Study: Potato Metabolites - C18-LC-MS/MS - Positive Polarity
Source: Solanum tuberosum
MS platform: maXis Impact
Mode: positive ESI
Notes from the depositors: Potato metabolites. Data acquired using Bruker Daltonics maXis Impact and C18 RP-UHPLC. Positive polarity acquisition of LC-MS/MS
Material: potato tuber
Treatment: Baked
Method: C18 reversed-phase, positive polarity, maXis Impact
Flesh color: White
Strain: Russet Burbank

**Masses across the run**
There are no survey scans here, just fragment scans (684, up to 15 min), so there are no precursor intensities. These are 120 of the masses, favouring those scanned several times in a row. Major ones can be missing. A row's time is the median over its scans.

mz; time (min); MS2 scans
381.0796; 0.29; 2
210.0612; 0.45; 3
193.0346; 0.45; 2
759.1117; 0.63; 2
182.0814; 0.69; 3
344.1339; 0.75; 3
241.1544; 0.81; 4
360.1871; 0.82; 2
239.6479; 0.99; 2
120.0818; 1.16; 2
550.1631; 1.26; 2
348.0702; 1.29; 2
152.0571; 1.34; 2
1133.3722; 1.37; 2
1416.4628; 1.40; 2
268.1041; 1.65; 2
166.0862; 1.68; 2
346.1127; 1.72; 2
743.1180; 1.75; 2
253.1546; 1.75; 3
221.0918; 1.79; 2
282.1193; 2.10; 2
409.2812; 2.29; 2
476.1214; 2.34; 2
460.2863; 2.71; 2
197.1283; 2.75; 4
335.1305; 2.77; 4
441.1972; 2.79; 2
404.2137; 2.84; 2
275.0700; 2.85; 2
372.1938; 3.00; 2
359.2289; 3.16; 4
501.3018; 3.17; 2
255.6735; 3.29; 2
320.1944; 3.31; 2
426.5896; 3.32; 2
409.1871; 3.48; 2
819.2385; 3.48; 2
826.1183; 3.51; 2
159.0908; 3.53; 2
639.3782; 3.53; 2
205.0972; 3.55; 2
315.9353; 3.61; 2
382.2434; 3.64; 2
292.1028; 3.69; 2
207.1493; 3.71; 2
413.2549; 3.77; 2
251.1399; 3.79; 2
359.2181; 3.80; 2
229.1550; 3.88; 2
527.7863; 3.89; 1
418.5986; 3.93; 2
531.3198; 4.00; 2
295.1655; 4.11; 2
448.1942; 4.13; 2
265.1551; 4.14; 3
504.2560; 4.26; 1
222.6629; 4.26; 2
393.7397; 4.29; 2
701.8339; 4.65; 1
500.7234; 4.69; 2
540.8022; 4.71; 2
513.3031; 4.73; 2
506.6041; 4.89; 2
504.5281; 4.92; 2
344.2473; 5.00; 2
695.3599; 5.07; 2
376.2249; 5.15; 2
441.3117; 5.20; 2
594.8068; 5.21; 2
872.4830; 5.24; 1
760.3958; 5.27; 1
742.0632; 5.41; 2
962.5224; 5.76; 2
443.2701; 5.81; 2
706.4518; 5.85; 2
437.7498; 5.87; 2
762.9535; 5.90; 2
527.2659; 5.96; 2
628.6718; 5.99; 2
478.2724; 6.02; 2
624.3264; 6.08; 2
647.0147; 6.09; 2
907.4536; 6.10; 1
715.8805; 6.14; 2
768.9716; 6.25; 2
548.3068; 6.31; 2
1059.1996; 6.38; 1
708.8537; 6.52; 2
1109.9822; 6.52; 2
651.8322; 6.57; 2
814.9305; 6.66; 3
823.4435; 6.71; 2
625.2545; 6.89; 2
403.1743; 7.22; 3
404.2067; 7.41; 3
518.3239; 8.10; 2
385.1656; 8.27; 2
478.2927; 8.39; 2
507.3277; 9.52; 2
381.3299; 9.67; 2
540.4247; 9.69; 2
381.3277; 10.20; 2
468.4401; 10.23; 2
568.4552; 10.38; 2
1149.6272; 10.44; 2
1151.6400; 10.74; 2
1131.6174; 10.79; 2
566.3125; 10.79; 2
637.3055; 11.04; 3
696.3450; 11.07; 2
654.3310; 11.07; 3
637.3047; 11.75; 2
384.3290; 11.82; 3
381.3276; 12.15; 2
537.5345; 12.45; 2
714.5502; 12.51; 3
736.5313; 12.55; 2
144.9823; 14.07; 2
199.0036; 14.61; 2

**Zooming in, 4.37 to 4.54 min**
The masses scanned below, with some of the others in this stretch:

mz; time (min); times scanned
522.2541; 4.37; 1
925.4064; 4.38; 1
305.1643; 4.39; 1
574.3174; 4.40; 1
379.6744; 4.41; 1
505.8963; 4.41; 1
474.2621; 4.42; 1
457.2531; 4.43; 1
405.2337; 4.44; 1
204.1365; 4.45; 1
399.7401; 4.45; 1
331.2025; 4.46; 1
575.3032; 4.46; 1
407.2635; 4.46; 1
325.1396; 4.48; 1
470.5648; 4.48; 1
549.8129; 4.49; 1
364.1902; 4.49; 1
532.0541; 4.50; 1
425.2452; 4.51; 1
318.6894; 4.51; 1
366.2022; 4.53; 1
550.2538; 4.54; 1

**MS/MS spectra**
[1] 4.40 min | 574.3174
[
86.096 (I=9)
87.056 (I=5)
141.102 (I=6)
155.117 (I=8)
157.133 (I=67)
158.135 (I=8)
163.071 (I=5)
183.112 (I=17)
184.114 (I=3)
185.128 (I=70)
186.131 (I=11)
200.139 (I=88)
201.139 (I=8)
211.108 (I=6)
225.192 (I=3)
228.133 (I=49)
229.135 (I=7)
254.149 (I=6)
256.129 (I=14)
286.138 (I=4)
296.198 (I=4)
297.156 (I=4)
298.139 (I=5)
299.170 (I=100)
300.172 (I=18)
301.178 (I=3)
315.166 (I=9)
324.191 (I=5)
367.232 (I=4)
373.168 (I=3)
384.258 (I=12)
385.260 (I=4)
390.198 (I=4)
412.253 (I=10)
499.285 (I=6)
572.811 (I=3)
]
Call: Likely formula C24H43N7O9 ([M+H]+, ion C24H44N7O9+). (p = 0.99).
Annotated peaks:
  499.285 C22H39N6O7+ loss of C2H5NO2
  324.191 C16H26N3O4+
  254.149 C12H20N3O3+
  228.133 C10H18N3O3+
  211.108 C10H15N2O3+
  201.139 C13H17N2+
  200.139 C9H18N3O2+
  185.128 C9H17N2O2+
  183.112 C9H15N2O2+
  163.071 C5H11N2O4+
  157.133 C8H17N2O+
  141.102 C7H13N2O+
  87.056 C3H7N2O+
  86.096 C5H12N+

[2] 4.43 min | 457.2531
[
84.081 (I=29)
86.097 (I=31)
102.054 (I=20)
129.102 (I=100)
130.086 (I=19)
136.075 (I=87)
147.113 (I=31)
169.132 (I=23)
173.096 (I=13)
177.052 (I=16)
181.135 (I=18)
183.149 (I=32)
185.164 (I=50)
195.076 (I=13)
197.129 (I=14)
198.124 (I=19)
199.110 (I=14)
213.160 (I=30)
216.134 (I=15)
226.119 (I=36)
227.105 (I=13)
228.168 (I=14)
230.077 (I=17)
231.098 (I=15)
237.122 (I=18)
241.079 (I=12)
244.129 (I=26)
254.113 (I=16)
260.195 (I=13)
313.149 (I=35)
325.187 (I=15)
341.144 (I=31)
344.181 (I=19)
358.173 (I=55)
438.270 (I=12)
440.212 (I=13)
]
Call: By mass alone: 102.054 C4H8NO2+, 86.097 C5H12N+, 84.081 C5H10N+. Often a marker: 86.097 (leucine or isoleucine immonium), 84.081 (lysine or pipecolate immonium); isomers are possible.

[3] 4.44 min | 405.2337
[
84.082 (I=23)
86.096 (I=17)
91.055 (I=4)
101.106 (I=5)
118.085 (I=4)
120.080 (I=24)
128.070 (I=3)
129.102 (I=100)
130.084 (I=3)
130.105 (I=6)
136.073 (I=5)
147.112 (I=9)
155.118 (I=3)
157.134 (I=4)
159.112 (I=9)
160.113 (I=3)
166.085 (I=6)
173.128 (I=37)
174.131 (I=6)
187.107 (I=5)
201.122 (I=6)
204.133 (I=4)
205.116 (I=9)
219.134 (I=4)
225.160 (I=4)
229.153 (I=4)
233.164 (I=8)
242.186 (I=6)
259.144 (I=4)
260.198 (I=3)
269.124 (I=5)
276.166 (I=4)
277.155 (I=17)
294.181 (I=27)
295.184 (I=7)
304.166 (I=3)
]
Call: Likely formula C17H32N4O7 ([M+H]+, ion C17H33N4O7+). (p = 0.86). Likely class: Polypeptides. A better scan would help confirm this.
Annotated peaks:
  294.181 C15H24N3O3+
  277.155 C15H21N2O3+
  242.186 C12H24N3O2+
  233.164 C14H21N2O+
  225.160 C12H21N2O2+
  204.133 C8H18N3O3+
  187.107 C8H15N2O3+
  173.128 C8H17N2O2+
  159.112 C7H15N2O2+
  147.112 C6H15N2O2+
  86.096 C5H12N+
  84.082 C5H10N+
Structure candidates for C17H32N4O7 [M+H]+, most likely first:
  CC(C)CC(NC(=O)C(CO)NC(=O)C(NC(=O)C(N)CO)C(C)C)C(=O)O (in silico): 13%
  CCC(C)C(NC(=O)C(CO)NC(=O)C(NC(=O)C(N)CO)C(C)C)C(=O)O (in silico): 4%
  none of these: 83%

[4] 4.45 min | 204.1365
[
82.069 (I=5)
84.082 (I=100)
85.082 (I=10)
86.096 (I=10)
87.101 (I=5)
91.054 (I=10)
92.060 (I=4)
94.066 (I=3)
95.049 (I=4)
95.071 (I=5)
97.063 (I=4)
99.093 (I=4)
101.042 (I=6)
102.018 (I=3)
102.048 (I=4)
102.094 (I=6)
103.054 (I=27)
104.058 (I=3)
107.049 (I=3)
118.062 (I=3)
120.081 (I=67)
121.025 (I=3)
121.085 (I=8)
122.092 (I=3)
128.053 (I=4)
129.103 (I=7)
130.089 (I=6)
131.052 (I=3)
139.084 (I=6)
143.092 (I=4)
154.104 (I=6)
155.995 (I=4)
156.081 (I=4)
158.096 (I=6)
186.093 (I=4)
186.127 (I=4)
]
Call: By mass alone: 158.096 C11H12N+, 103.054 C8H7+, 91.054 C7H7+, 86.096 C5H12N+, 84.082 C5H10N+. Often a marker: 84.082 (lysine or pipecolate immonium); isomers are possible.

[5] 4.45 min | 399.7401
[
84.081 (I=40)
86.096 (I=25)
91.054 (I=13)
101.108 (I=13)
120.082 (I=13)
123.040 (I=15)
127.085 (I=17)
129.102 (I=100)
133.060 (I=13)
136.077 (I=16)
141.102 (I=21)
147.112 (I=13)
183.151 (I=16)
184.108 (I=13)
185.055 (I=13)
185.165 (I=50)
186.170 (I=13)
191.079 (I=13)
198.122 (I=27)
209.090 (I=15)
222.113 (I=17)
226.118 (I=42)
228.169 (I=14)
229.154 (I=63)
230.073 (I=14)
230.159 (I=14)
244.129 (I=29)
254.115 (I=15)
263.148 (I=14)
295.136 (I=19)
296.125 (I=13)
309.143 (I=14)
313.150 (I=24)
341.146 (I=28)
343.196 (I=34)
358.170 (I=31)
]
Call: By mass alone: 147.112 C6H15N2O2+, 136.077 C8H10NO+, 101.108 C5H13N2+, 91.054 C7H7+, 86.096 C5H12N+, 84.081 C5H10N+. Often a marker: 136.077 (tyrosine immonium), 86.096 (leucine or isoleucine immonium), 84.081 (lysine or pipecolate immonium); isomers are possible.

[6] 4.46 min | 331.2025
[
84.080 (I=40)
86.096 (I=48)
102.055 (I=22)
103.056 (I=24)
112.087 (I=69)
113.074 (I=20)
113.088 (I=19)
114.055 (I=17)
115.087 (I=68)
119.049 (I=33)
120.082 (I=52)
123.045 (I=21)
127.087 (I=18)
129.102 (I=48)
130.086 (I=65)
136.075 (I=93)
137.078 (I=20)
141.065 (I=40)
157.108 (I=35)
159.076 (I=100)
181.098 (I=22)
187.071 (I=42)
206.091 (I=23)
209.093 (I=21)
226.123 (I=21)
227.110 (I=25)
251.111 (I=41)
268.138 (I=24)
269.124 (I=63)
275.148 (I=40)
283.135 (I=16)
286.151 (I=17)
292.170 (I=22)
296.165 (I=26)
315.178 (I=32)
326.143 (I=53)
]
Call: Neutral losses: H2O + NH3 to 296.165. By mass alone: 123.045 C7H7O2+, 115.087 C5H11N2O+, 114.055 C5H8NO2+, 102.055 C4H8NO2+, 86.096 C5H12N+, 84.080 C5H10N+. Often a marker: 86.096 (leucine or isoleucine immonium), 84.080 (lysine or pipecolate immonium); isomers are possible.

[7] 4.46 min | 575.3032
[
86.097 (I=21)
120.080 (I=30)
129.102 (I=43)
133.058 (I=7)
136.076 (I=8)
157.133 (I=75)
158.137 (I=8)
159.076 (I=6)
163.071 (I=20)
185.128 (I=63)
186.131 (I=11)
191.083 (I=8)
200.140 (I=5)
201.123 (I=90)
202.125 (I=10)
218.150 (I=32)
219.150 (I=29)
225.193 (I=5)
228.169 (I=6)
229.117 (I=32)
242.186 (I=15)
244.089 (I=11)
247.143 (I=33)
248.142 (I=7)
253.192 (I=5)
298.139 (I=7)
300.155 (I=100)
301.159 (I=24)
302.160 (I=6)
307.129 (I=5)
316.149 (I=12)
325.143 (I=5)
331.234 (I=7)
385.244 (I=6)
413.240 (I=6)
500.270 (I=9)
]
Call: Likely formula C24H42N6O10 ([M+H]+, ion C24H43N6O10+). (p = 0.97).
Annotated peaks:
  500.270 C22H38N5O8+ loss of C2H5NO2
  331.234 C15H31N4O4+
  316.149 C13H22N3O6+
  300.155 C13H22N3O5+
  298.139 C13H20N3O5+
  253.192 C14H25N2O2+
  248.142 C18H18N+
  247.143 C14H19N2O2+
  242.186 C12H24N3O2+
  229.117 C10H17N2O4+
  219.150 C13H19N2O+
  218.150 C9H20N3O3+
  201.123 C9H17N2O3+
  200.140 C9H18N3O2+
  185.128 C9H17N2O2+
  163.071 C5H11N2O4+
  159.076 C6H11N2O3+
  157.133 C8H17N2O+
  136.076 C8H10NO+
  86.097 C5H12N+

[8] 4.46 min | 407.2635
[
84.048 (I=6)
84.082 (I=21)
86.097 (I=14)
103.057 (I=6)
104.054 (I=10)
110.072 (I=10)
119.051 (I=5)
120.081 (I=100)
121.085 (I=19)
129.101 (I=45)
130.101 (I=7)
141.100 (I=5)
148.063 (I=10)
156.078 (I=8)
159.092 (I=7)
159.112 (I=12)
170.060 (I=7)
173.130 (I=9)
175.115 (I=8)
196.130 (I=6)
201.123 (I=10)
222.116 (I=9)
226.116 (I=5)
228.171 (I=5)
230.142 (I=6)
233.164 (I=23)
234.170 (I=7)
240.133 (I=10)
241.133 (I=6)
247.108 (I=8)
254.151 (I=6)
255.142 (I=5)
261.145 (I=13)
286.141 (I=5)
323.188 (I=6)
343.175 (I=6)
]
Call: [M+H]+ of C21H34N4O4; a weak lead is isoleucylphenylalanyllysine, CCC(C)C(N)C(=O)NC(Cc1ccccc1)C(=O)NC(CCCCN)C(=O)O or something close to it. A better scan would help confirm this. (p = 0.50).
Annotated peaks:
  323.188 C19H23N4O+
  254.151 C12H20N3O3+
  247.108 C13H15N2O3+
  240.133 C11H18N3O3+
  233.164 C14H21N2O+
  228.171 C11H22N3O2+
  201.123 C9H17N2O3+
  196.130 C6H18N3O4+
  173.130 C8H17N2O2+
  170.060 C11H8NO+
  159.112 C7H15N2O2+
  159.092 C10H11N2+
  148.063 C8H8N2O+•
  110.072 C5H8N3+
  86.097 C5H12N+

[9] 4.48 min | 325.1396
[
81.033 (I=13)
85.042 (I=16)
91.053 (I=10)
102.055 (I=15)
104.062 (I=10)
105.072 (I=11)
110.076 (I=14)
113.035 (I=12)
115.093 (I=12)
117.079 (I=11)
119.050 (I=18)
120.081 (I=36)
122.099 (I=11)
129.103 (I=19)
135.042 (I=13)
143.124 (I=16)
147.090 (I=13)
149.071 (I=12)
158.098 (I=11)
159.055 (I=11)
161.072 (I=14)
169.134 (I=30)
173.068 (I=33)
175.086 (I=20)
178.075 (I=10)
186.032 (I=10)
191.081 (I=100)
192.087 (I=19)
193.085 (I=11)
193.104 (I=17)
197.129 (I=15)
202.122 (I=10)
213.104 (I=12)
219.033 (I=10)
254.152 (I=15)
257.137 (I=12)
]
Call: Likely formula C15H20N2O6 ([M+H]+, ion C15H21N2O6+). (p = 0.77).
Annotated peaks:
  257.137 C13H21O5+ loss of C2N2O
  213.104 C13H13N2O+
  202.122 C13H16NO+
  197.129 C10H17N2O2+
  191.081 C10H11N2O2+
  178.075 C9H10N2O2+•
  175.086 C10H11N2O+
  169.134 C9H17N2O+
  159.055 C9H7N2O+
  149.071 C8H9N2O+
  119.050 C8H7O+
  113.035 C4H5N2O2+
  104.062 C8H8+•
  102.055 C4H8NO2+
  81.033 C5H5O+
Structure candidates for C15H20N2O6 [M+H]+, most likely first:
  Quinoxalinedione + 2Methyl +, Cc1cc2[nH]c(=O)c(=O)n(CC(O)C(O)C(O)CO)c2cc1C: 28%
  Cc1cc2[nH]c(=O)c(=O)n(C(O)C(O)C(O)CCO)c2cc1C (in silico): 11%
  none of these: 61%

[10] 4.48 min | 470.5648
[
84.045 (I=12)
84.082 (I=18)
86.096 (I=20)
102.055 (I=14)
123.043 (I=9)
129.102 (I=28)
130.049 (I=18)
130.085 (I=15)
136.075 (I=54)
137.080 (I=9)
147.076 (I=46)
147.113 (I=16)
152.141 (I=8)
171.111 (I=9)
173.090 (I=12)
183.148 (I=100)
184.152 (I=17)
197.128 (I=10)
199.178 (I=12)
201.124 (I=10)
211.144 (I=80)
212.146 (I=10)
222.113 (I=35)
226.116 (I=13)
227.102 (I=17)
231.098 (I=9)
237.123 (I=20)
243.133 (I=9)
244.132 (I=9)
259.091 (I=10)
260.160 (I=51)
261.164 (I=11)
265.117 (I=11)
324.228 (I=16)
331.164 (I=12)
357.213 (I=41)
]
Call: By mass alone: 130.049 C5H8NO3+, 102.055 C4H8NO2+, 86.096 C5H12N+, 84.045 C4H6NO+. Often a marker: 86.096 (leucine or isoleucine immonium); isomers are possible.

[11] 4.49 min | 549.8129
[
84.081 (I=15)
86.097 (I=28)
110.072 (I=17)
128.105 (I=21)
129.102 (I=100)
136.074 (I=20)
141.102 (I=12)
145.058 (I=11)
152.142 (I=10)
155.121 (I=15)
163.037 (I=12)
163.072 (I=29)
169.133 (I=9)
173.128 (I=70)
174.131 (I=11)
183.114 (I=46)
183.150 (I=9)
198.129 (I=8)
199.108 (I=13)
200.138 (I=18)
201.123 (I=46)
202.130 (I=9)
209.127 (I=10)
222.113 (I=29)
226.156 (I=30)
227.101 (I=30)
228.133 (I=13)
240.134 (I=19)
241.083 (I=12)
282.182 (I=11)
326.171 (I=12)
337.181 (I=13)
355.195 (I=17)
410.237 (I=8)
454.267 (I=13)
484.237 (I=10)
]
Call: By mass alone: 86.097 C5H12N+, 84.081 C5H10N+. Often a marker: 86.097 (leucine or isoleucine immonium); isomers are possible.

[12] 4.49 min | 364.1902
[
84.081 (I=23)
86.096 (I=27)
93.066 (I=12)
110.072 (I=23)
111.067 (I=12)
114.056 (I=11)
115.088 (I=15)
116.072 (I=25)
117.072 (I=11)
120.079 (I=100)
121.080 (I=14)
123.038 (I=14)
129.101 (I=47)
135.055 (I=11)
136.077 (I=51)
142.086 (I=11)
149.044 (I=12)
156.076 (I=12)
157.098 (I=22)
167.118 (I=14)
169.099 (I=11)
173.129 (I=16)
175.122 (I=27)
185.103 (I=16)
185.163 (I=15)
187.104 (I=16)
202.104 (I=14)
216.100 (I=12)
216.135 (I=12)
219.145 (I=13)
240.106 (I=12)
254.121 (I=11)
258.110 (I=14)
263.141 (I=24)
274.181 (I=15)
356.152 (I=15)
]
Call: Ion formula probably C15H30N3O5S+. A better scan would help confirm this.

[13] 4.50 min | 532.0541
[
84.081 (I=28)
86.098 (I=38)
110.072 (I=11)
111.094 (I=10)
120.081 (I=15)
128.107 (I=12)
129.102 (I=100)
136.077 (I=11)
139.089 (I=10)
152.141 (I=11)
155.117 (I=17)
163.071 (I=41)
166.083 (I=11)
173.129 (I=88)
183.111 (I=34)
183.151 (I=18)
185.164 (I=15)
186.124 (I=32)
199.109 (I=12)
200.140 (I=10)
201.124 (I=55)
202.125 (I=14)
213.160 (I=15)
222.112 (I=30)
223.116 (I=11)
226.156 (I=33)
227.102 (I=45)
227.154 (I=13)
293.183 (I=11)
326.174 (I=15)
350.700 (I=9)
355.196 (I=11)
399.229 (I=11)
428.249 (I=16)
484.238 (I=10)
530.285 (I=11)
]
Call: By mass alone: 128.107 C7H14NO+, 84.081 C5H10N+. Often a marker: 84.081 (lysine or pipecolate immonium); isomers are possible.

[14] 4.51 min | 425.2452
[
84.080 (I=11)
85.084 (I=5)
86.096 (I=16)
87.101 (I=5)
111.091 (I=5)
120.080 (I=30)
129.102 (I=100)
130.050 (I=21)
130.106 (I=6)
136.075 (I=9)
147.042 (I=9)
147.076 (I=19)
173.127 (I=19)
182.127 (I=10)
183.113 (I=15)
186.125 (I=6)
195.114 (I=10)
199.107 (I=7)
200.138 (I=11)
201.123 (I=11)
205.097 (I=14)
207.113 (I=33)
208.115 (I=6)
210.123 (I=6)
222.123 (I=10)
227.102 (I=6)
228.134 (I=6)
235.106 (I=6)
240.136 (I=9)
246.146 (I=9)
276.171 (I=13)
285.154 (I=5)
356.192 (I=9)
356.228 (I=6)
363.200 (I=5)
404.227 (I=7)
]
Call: By mass alone: 147.076 C5H11N2O3+, 130.050 C5H8NO3+, 86.096 C5H12N+, 84.080 C5H10N+. Often a marker: 86.096 (leucine or isoleucine immonium); isomers are possible.

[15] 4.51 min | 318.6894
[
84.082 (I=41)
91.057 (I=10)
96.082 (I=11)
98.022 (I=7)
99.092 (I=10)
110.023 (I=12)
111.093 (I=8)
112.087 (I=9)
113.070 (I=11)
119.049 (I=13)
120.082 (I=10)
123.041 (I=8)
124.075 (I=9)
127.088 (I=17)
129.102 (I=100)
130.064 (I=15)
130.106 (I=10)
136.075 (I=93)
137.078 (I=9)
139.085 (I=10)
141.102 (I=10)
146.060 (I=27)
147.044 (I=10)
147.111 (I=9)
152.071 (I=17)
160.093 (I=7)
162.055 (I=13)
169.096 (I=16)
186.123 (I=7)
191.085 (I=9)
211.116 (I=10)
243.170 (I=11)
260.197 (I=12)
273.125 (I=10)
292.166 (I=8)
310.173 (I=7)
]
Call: By mass alone: 110.023 C5H4NO2+, 99.092 C5H11N2+.

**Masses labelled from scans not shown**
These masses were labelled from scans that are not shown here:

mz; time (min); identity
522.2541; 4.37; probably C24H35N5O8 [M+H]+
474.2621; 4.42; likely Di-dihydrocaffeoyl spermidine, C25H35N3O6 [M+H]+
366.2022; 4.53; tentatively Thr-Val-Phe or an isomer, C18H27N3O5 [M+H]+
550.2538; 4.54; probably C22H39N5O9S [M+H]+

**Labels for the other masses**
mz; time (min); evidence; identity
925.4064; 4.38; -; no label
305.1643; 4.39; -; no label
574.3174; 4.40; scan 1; probably C24H43N7O9 [M+H]+
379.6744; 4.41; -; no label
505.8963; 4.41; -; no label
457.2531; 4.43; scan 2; no label
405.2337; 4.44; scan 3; probably C17H32N4O7 [M+H]+
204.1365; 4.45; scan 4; no label
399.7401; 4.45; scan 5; no label
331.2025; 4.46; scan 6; no label
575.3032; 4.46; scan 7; probably C24H42N6O10 [M+H]+
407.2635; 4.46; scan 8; tentatively isoleucylphenylalanyllysine or an isomer, C21H34N4O4 [M+H]+
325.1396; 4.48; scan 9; probably C15H20N2O6 [M+H]+
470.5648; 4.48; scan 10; no label
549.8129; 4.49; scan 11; no label
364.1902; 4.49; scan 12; tentatively C15H30N3O5S+
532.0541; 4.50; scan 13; no label
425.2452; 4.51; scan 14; no label
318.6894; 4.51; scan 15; no label